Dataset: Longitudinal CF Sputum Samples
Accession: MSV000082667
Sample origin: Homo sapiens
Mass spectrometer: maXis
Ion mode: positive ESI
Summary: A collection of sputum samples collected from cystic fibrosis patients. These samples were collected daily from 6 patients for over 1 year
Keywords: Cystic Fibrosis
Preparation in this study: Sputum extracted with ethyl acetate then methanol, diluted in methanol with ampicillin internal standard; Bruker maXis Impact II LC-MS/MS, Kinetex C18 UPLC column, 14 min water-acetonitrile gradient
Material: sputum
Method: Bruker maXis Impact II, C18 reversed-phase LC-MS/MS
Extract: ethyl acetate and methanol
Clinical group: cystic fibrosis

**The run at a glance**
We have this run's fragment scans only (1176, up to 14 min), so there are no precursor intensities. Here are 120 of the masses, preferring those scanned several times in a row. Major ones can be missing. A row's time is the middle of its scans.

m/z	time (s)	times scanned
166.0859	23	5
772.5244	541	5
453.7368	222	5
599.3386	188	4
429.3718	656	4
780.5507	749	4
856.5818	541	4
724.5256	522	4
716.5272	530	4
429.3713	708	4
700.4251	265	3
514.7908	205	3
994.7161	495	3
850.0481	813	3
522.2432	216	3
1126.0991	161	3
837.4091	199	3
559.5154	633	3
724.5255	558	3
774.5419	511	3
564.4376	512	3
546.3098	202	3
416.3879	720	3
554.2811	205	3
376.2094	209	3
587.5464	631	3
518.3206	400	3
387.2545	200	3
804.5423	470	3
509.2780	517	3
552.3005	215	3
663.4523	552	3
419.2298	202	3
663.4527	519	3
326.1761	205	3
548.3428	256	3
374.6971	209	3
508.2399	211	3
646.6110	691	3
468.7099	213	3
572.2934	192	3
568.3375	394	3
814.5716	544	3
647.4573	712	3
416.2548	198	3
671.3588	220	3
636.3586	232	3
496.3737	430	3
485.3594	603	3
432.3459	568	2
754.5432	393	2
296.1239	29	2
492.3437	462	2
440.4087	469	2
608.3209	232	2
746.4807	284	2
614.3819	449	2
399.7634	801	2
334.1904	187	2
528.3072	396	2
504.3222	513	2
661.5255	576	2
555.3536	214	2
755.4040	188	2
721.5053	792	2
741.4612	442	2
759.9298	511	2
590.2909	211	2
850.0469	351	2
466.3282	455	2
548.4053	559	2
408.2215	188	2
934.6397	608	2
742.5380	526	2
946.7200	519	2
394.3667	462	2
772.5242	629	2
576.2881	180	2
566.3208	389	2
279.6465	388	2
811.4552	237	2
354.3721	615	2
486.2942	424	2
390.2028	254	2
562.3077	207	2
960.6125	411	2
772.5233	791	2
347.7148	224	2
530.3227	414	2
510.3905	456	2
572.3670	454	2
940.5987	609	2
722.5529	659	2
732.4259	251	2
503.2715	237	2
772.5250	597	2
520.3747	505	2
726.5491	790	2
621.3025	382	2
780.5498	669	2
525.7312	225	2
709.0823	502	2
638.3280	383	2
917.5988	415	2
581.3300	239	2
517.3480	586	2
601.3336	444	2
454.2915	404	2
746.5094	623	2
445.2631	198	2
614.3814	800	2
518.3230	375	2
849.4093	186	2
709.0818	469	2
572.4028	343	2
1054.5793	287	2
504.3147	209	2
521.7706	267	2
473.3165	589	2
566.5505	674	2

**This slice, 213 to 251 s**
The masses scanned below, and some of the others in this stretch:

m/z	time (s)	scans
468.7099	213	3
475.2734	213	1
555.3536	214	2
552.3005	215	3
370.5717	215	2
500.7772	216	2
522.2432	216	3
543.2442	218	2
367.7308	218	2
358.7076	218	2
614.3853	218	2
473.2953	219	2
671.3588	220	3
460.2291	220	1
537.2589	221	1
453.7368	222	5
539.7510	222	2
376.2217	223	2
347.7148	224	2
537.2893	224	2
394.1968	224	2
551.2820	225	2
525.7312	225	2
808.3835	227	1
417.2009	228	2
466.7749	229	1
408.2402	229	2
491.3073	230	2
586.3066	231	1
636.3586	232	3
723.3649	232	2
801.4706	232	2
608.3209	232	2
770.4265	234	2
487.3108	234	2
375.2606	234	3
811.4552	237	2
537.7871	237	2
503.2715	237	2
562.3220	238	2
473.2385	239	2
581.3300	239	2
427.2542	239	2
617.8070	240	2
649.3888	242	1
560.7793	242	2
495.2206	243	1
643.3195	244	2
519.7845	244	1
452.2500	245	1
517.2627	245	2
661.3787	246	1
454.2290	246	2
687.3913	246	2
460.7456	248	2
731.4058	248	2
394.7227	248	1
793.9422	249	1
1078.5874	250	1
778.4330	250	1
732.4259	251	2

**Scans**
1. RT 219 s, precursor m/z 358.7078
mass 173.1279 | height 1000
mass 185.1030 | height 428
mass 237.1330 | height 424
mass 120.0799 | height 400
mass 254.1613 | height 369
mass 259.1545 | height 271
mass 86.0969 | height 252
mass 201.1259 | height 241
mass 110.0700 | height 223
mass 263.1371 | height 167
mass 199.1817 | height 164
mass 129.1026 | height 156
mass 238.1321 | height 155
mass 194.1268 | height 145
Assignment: Fragments with one fitting formula: 120.0799 C8H10N+.

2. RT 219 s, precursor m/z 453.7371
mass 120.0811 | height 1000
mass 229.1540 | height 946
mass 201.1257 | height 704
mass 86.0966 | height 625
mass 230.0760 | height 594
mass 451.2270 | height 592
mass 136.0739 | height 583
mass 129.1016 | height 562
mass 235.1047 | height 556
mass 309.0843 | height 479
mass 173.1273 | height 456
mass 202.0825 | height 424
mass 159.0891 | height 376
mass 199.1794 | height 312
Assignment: Fragments with one fitting formula: 129.1016 C6H13N2O+, 86.0966 C5H12N+.

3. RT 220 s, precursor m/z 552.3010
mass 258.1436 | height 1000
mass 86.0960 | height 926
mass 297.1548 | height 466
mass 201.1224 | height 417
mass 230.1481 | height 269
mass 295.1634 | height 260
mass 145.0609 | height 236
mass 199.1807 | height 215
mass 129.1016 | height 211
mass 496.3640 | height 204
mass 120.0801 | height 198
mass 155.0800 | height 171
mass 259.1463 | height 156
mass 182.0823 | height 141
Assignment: Ion formula probably C26H42N5O8+. Confidence 0.56.
Assigned peaks:
- m/z 86.0960 C5H12N+
- m/z 120.0801 C8H10N+
- m/z 129.1016 C6H13N2O+
- m/z 145.0609 C5H9N2O3+
- m/z 155.0800 C5H9N5O+•
- m/z 199.1807 C11H23N2O+
- m/z 201.1224 C9H17N2O3+
- m/z 258.1436 C11H20N3O4+
- m/z 297.1548 C13H21N4O4+

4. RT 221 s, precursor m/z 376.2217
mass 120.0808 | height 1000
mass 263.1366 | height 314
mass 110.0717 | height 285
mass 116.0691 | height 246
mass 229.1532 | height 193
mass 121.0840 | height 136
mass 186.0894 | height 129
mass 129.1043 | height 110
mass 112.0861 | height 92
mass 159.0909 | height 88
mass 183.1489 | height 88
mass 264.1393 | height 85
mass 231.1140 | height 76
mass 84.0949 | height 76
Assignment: Likely formula C20H29N3O4 ([M+H]+, ion C20H30N3O4+). Confidence 0.79.
Assigned peaks:
- m/z 110.0717 C5H8N3+
- m/z 112.0861 C5H10N3+
- m/z 120.0808 C8H10N+
- m/z 159.0909 C10H11N2+
- m/z 183.1489 C10H19N2O+
- m/z 229.1532 C11H21N2O3+
Candidates for C20H29N3O4 [M+H]+, with the chance of each:
- Leu-Phe-Pro, CC(C)CC(N)C(=O)NC(Cc1ccccc1)C(=O)N1CCCC1C(=O)O, p=14%
- Ile-Phe-Pro, CCC(C)C(N)C(=O)NC(Cc1ccccc1)C(=O)N1CCCC1C(=O)O, p=9%
- Phe-Ile-Pro, CCC(C)C(NC(=O)C(N)Cc1ccccc1)C(=O)N1CCCC1C(=O)O, p=7%
- Phe-Pro-Ile, CCC(C)C(NC(=O)C1CCCN1C(=O)C(N)Cc1ccccc1)C(=O)O, p=5%
- Phe-Leu-Pro, CC(C)CC(NC(=O)C(N)Cc1ccccc1)C(=O)N1CCCC1C(=O)O, p=4%
- not listed, p=61%

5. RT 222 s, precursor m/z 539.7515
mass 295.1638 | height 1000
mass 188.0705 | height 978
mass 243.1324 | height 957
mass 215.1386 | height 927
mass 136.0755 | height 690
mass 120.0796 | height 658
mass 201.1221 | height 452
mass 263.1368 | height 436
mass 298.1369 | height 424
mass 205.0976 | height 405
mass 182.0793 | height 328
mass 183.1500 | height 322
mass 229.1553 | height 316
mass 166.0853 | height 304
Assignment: Fragments with one fitting formula: 136.0755 C8H10NO+.

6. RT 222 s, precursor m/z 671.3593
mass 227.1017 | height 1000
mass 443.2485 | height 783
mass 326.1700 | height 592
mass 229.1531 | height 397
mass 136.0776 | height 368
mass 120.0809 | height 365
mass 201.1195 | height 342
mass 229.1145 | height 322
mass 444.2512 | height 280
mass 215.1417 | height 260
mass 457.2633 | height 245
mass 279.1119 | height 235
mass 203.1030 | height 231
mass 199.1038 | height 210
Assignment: Fragments with one fitting formula: 120.0809 C8H10N+.

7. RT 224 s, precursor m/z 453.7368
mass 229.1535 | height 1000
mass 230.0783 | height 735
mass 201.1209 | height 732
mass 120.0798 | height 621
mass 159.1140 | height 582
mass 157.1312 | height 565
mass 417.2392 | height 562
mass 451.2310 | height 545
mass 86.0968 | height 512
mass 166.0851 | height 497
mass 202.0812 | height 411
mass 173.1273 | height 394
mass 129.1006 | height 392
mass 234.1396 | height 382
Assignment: Fragments with one fitting formula: 120.0798 C8H10N+, 86.0968 C5H12N+.

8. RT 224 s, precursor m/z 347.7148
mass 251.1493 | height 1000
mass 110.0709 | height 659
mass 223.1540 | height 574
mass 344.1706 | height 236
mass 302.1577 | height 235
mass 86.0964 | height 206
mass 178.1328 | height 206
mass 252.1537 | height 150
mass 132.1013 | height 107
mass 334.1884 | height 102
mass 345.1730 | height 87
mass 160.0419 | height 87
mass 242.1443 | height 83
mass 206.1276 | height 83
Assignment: Fragments with one fitting formula: 132.1013 C6H14NO2+, 110.0709 C5H8N3+, 86.0964 C5H12N+.

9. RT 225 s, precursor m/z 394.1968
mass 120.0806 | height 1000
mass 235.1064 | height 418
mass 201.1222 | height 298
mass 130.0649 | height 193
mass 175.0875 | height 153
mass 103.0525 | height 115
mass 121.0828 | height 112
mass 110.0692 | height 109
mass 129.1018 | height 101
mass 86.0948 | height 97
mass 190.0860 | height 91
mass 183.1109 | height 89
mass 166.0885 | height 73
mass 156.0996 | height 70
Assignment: [M+H]+ of C19H27N3O6; a weak lead is Asp-Leu-Phe, CC(C)CC(NC(=O)C(N)CC(=O)O)C(=O)NC(Cc1ccccc1)C(=O)O or something close to it. Confidence 0.52.
Assigned peaks:
- m/z 120.0806 C8H10N+
- m/z 129.1018 C6H13N2O+
- m/z 130.0649 C9H8N+
- m/z 190.0860 C11H12NO2+
- m/z 201.1222 C9H17N2O3+
- m/z 235.1064 C12H15N2O3+

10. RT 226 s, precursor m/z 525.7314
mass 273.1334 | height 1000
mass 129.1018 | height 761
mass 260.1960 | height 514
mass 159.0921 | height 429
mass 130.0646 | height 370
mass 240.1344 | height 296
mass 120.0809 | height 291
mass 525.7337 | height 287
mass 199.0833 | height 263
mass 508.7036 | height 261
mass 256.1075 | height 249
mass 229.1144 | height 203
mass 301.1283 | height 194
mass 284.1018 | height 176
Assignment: Losses from the precursor: NH3 to 508.7036. Fragments with one fitting formula: 130.0646 C9H8N+, 129.1018 C6H13N2O+, 120.0809 C8H10N+.

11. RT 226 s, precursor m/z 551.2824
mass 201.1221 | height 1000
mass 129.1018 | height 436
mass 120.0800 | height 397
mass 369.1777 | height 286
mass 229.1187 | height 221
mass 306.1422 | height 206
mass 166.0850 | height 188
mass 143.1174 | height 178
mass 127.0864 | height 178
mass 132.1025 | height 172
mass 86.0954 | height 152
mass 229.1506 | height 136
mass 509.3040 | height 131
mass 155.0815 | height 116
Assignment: Likely formula C25H38N6O8 ([M+H]+, ion C25H39N6O8+). This scan alone may not settle the call. Confidence 0.76.
Assigned peaks:
- m/z 86.0954 C5H12N+
- m/z 120.0800 C8H10N+
- m/z 127.0864 C6H11N2O+
- m/z 129.1018 C6H13N2O+
- m/z 132.1025 C6H14NO2+
- m/z 143.1174 C7H15N2O+
- m/z 155.0815 C7H11N2O2+
- m/z 166.0850 C9H12NO2+
- m/z 201.1221 C9H17N2O3+
- m/z 229.1187 C11H13N6+

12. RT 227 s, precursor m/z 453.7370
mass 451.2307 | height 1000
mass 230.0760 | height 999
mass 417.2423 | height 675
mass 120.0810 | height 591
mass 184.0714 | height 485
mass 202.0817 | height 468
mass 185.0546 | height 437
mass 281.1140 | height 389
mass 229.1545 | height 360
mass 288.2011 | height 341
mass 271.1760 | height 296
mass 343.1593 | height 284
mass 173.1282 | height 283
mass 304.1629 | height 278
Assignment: Fragments with one fitting formula: 173.1282 C8H17N2O2+, 120.0810 C8H10N+.

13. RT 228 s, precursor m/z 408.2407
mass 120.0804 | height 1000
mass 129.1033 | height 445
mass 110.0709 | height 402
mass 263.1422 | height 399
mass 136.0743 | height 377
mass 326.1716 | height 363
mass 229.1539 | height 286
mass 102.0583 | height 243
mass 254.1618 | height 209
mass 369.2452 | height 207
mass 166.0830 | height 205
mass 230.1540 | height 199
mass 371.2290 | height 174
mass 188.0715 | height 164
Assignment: Fragments with one fitting formula: 120.0804 C8H10N+, 110.0709 C5H8N3+.

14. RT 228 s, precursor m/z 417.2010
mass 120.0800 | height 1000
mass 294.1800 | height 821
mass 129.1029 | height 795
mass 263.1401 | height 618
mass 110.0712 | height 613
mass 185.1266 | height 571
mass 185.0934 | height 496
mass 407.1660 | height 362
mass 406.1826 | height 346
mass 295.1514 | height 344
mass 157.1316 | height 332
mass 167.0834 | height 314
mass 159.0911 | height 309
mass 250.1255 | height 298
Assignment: Fragments with one fitting formula: 159.0911 C10H11N2+, 120.0800 C8H10N+, 110.0712 C5H8N3+.

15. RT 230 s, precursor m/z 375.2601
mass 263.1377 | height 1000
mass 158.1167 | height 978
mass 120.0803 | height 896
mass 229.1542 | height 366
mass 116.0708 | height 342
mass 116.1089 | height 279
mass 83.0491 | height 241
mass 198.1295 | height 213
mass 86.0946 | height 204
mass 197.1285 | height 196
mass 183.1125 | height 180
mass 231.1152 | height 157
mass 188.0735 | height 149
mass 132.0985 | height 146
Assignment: Fragments with one fitting formula: 120.0803 C8H10N+, 116.0708 C5H10NO2+, 83.0491 C5H7O+.

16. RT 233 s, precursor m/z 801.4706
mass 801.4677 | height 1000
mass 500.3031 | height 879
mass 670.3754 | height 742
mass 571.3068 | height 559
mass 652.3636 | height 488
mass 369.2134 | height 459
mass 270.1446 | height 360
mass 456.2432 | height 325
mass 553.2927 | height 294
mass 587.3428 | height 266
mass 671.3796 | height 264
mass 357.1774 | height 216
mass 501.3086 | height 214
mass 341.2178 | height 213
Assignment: Ion formula probably C36H65N8O12+. Confidence 0.56.
Assigned peaks:
- m/z 357.1774 C16H21N8O2+
- m/z 500.3031 C18H42N7O9+
- m/z 553.2927 C20H41N8O10+
- m/z 571.3068 C25H43N6O9+
- m/z 652.3636 C30H50N7O9+
- m/z 801.4677 C36H65N8O12+ (precursor)

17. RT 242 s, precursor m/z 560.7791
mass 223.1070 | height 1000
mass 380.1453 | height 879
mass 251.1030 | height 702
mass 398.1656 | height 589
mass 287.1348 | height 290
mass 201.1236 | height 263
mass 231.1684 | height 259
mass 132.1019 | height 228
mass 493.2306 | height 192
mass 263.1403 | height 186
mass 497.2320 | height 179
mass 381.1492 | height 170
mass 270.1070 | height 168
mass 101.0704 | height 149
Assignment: Fragments with one fitting formula: 132.1019 C6H14NO2+, 101.0704 C4H9N2O+.

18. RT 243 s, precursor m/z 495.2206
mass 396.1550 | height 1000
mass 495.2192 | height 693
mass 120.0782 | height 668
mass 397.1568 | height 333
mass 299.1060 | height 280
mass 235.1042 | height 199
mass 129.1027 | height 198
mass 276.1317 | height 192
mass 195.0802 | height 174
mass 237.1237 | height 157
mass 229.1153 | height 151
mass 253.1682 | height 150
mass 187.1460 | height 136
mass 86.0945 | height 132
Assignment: Likely formula C24H32N4O6 ([M+Na]+, ion C24H32N4NaO6+). This ion alone may not settle the call. Confidence 0.78.
Assigned peaks:
- m/z 120.0782 C6H11NNa+
- m/z 129.1027 C6H13N2O+
- m/z 195.0802 C14H11O+
- m/z 229.1153 C8H18N2NaO4+
- m/z 235.1042 C10H16N2NaO3+
- m/z 253.1682 C17H21N2+
- m/z 276.1317 C12H19N3NaO3+
- m/z 299.1060 C21H15O2+
- m/z 396.1550 C21H22N3O5+
- m/z 495.2192 C24H32N4NaO6+ (precursor)

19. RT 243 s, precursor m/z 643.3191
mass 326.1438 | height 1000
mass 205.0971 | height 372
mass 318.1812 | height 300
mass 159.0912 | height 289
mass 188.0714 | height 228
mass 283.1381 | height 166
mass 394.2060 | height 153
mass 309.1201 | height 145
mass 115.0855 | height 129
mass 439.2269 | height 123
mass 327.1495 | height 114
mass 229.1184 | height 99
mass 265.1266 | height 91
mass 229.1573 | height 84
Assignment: Ion formula probably C30H43N8O8+. Confidence 0.51.
Assigned peaks:
- m/z 115.0855 C5H11N2O+
- m/z 159.0912 C10H11N2+
- m/z 205.0971 C11H13N2O2+
- m/z 229.1573 C16H21O+
- m/z 265.1266 C11H21O7+
- m/z 283.1381 C11H23O8+
- m/z 309.1201 C14H13N8O+
- m/z 318.1812 C17H24N3O3+

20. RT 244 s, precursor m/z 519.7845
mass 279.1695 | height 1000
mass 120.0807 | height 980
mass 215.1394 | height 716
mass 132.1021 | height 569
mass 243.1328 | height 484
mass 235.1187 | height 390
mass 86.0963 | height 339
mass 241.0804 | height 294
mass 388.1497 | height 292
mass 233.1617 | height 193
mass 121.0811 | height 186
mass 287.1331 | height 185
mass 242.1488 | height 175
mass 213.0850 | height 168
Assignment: Fragments with one fitting formula: 132.1021 C6H14NO2+, 120.0807 C8H10N+, 86.0963 C5H12N+.

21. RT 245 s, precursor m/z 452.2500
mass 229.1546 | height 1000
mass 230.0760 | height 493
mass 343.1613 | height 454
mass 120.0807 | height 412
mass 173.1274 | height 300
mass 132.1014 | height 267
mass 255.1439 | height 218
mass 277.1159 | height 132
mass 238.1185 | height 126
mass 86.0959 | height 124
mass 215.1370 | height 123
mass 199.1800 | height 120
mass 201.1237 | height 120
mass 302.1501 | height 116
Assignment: Fragments with one fitting formula: 132.1014 C6H14NO2+, 120.0807 C8H10N+, 86.0959 C5H12N+.

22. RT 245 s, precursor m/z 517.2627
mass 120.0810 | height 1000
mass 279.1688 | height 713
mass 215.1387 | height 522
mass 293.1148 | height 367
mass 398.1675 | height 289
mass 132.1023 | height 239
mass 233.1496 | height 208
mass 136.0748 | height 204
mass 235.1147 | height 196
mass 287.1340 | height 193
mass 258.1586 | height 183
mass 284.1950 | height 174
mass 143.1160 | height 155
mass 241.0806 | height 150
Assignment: Fragments with one fitting formula: 120.0810 C8H10N+.

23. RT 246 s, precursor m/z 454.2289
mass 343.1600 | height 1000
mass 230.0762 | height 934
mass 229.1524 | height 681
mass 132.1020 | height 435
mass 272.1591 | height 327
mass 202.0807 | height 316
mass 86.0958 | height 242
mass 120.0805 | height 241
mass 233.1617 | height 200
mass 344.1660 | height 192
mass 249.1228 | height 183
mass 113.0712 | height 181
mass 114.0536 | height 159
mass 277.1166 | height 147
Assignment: Fragments with one fitting formula: 132.1020 C6H14NO2+, 120.0805 C8H10N+, 113.0712 C5H9N2O+, 86.0958 C5H12N+.

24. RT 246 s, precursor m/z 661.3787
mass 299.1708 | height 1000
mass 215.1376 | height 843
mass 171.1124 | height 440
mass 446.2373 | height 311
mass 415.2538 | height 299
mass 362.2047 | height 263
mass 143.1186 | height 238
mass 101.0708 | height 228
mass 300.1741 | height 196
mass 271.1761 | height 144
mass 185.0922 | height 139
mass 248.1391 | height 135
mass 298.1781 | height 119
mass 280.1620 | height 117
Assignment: Fragments with one fitting formula: 171.1124 C8H15N2O2+, 101.0708 C4H9N2O+.

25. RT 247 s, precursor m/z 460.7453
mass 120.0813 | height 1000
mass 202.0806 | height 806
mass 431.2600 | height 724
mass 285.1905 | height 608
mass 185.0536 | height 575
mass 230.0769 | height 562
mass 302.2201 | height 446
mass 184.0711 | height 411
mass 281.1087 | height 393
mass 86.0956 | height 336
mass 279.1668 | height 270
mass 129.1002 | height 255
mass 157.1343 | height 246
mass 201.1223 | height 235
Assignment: Fragments with one fitting formula: 86.0956 C5H12N+.

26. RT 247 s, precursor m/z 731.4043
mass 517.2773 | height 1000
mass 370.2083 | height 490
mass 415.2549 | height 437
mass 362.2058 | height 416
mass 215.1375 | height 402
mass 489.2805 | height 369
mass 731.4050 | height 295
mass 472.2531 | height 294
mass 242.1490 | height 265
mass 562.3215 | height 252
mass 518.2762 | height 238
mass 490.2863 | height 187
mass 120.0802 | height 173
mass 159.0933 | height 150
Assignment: Ion formula probably C35H55N8O9+. This scan alone may not settle the call. Confidence 0.51.
Assigned peaks:
- m/z 120.0802 C8H10N+
- m/z 242.1490 C11H20N3O3+
- m/z 362.2058 C19H28N3O4+
- m/z 370.2083 C16H28N5O5+
- m/z 490.2863 C21H40N5O8+
- m/z 518.2762 C31H38N2O5+•
- m/z 562.3215 C28H44N5O7+
- m/z 731.4050 C35H55N8O9+ (precursor)

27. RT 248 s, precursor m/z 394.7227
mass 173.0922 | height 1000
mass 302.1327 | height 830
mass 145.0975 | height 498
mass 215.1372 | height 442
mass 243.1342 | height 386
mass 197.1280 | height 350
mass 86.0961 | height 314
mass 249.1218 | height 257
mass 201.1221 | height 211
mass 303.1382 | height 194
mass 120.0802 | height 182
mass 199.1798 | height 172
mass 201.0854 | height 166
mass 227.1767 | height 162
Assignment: Fragments with one fitting formula: 173.0922 C7H13N2O3+, 120.0802 C8H10N+, 86.0961 C5H12N+.

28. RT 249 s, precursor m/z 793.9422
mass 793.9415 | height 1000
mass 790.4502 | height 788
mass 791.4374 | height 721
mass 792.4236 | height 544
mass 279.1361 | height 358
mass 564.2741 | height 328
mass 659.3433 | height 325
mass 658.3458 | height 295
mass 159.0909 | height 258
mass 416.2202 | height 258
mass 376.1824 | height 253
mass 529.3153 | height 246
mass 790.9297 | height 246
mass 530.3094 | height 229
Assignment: Fragments with one fitting formula: 159.0909 C10H11N2+.

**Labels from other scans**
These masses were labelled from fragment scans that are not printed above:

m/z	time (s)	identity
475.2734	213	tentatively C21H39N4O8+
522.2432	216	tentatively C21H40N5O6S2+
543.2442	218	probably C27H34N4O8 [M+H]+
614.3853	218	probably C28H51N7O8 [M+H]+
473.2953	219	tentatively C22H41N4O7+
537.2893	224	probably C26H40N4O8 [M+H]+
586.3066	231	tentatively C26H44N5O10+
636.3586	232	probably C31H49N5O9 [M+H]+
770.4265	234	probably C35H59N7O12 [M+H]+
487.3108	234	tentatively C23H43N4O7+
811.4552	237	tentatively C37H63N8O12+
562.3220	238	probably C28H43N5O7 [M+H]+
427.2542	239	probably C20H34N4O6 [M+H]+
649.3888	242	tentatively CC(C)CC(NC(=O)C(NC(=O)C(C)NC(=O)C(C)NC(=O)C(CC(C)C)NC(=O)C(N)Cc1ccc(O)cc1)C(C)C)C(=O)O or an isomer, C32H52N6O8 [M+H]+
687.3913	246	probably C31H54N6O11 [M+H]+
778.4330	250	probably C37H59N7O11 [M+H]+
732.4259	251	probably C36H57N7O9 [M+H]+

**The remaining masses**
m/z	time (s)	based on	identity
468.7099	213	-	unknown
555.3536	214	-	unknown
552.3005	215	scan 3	tentatively C26H42N5O8+
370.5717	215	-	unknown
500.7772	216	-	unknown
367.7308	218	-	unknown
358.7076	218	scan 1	unknown
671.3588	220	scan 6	unknown
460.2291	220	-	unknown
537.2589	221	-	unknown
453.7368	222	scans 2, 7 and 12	unknown
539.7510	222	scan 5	unknown
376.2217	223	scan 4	probably C20H29N3O4 [M+H]+
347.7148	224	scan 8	unknown
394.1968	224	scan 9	tentatively Asp-Leu-Phe or an isomer, C19H27N3O6 [M+H]+
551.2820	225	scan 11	probably C25H38N6O8 [M+H]+
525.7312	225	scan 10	unknown
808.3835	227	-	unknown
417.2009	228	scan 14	unknown
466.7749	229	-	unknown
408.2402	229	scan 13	unknown
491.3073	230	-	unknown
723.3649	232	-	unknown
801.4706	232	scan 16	tentatively C36H65N8O12+
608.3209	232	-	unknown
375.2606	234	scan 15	unknown
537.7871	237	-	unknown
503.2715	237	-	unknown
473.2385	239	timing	probably [M+H]+ of the molecule that gives 495.2206 (C24H32N4O6)
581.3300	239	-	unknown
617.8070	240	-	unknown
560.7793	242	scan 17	unknown
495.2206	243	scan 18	probably C24H32N4O6 [M+Na]+
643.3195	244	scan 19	tentatively C30H43N8O8+
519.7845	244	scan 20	unknown
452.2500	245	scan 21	unknown
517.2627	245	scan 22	unknown
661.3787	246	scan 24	unknown
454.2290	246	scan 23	unknown
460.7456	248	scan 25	unknown
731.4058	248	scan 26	tentatively C35H55N8O9+
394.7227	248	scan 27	unknown
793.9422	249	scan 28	unknown
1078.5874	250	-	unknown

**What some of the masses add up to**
- At 243 s, 2 masses probably come from one molecule, C24H32N4O6: 495.2206 [M+Na]+ and 473.2385 [M+H]+.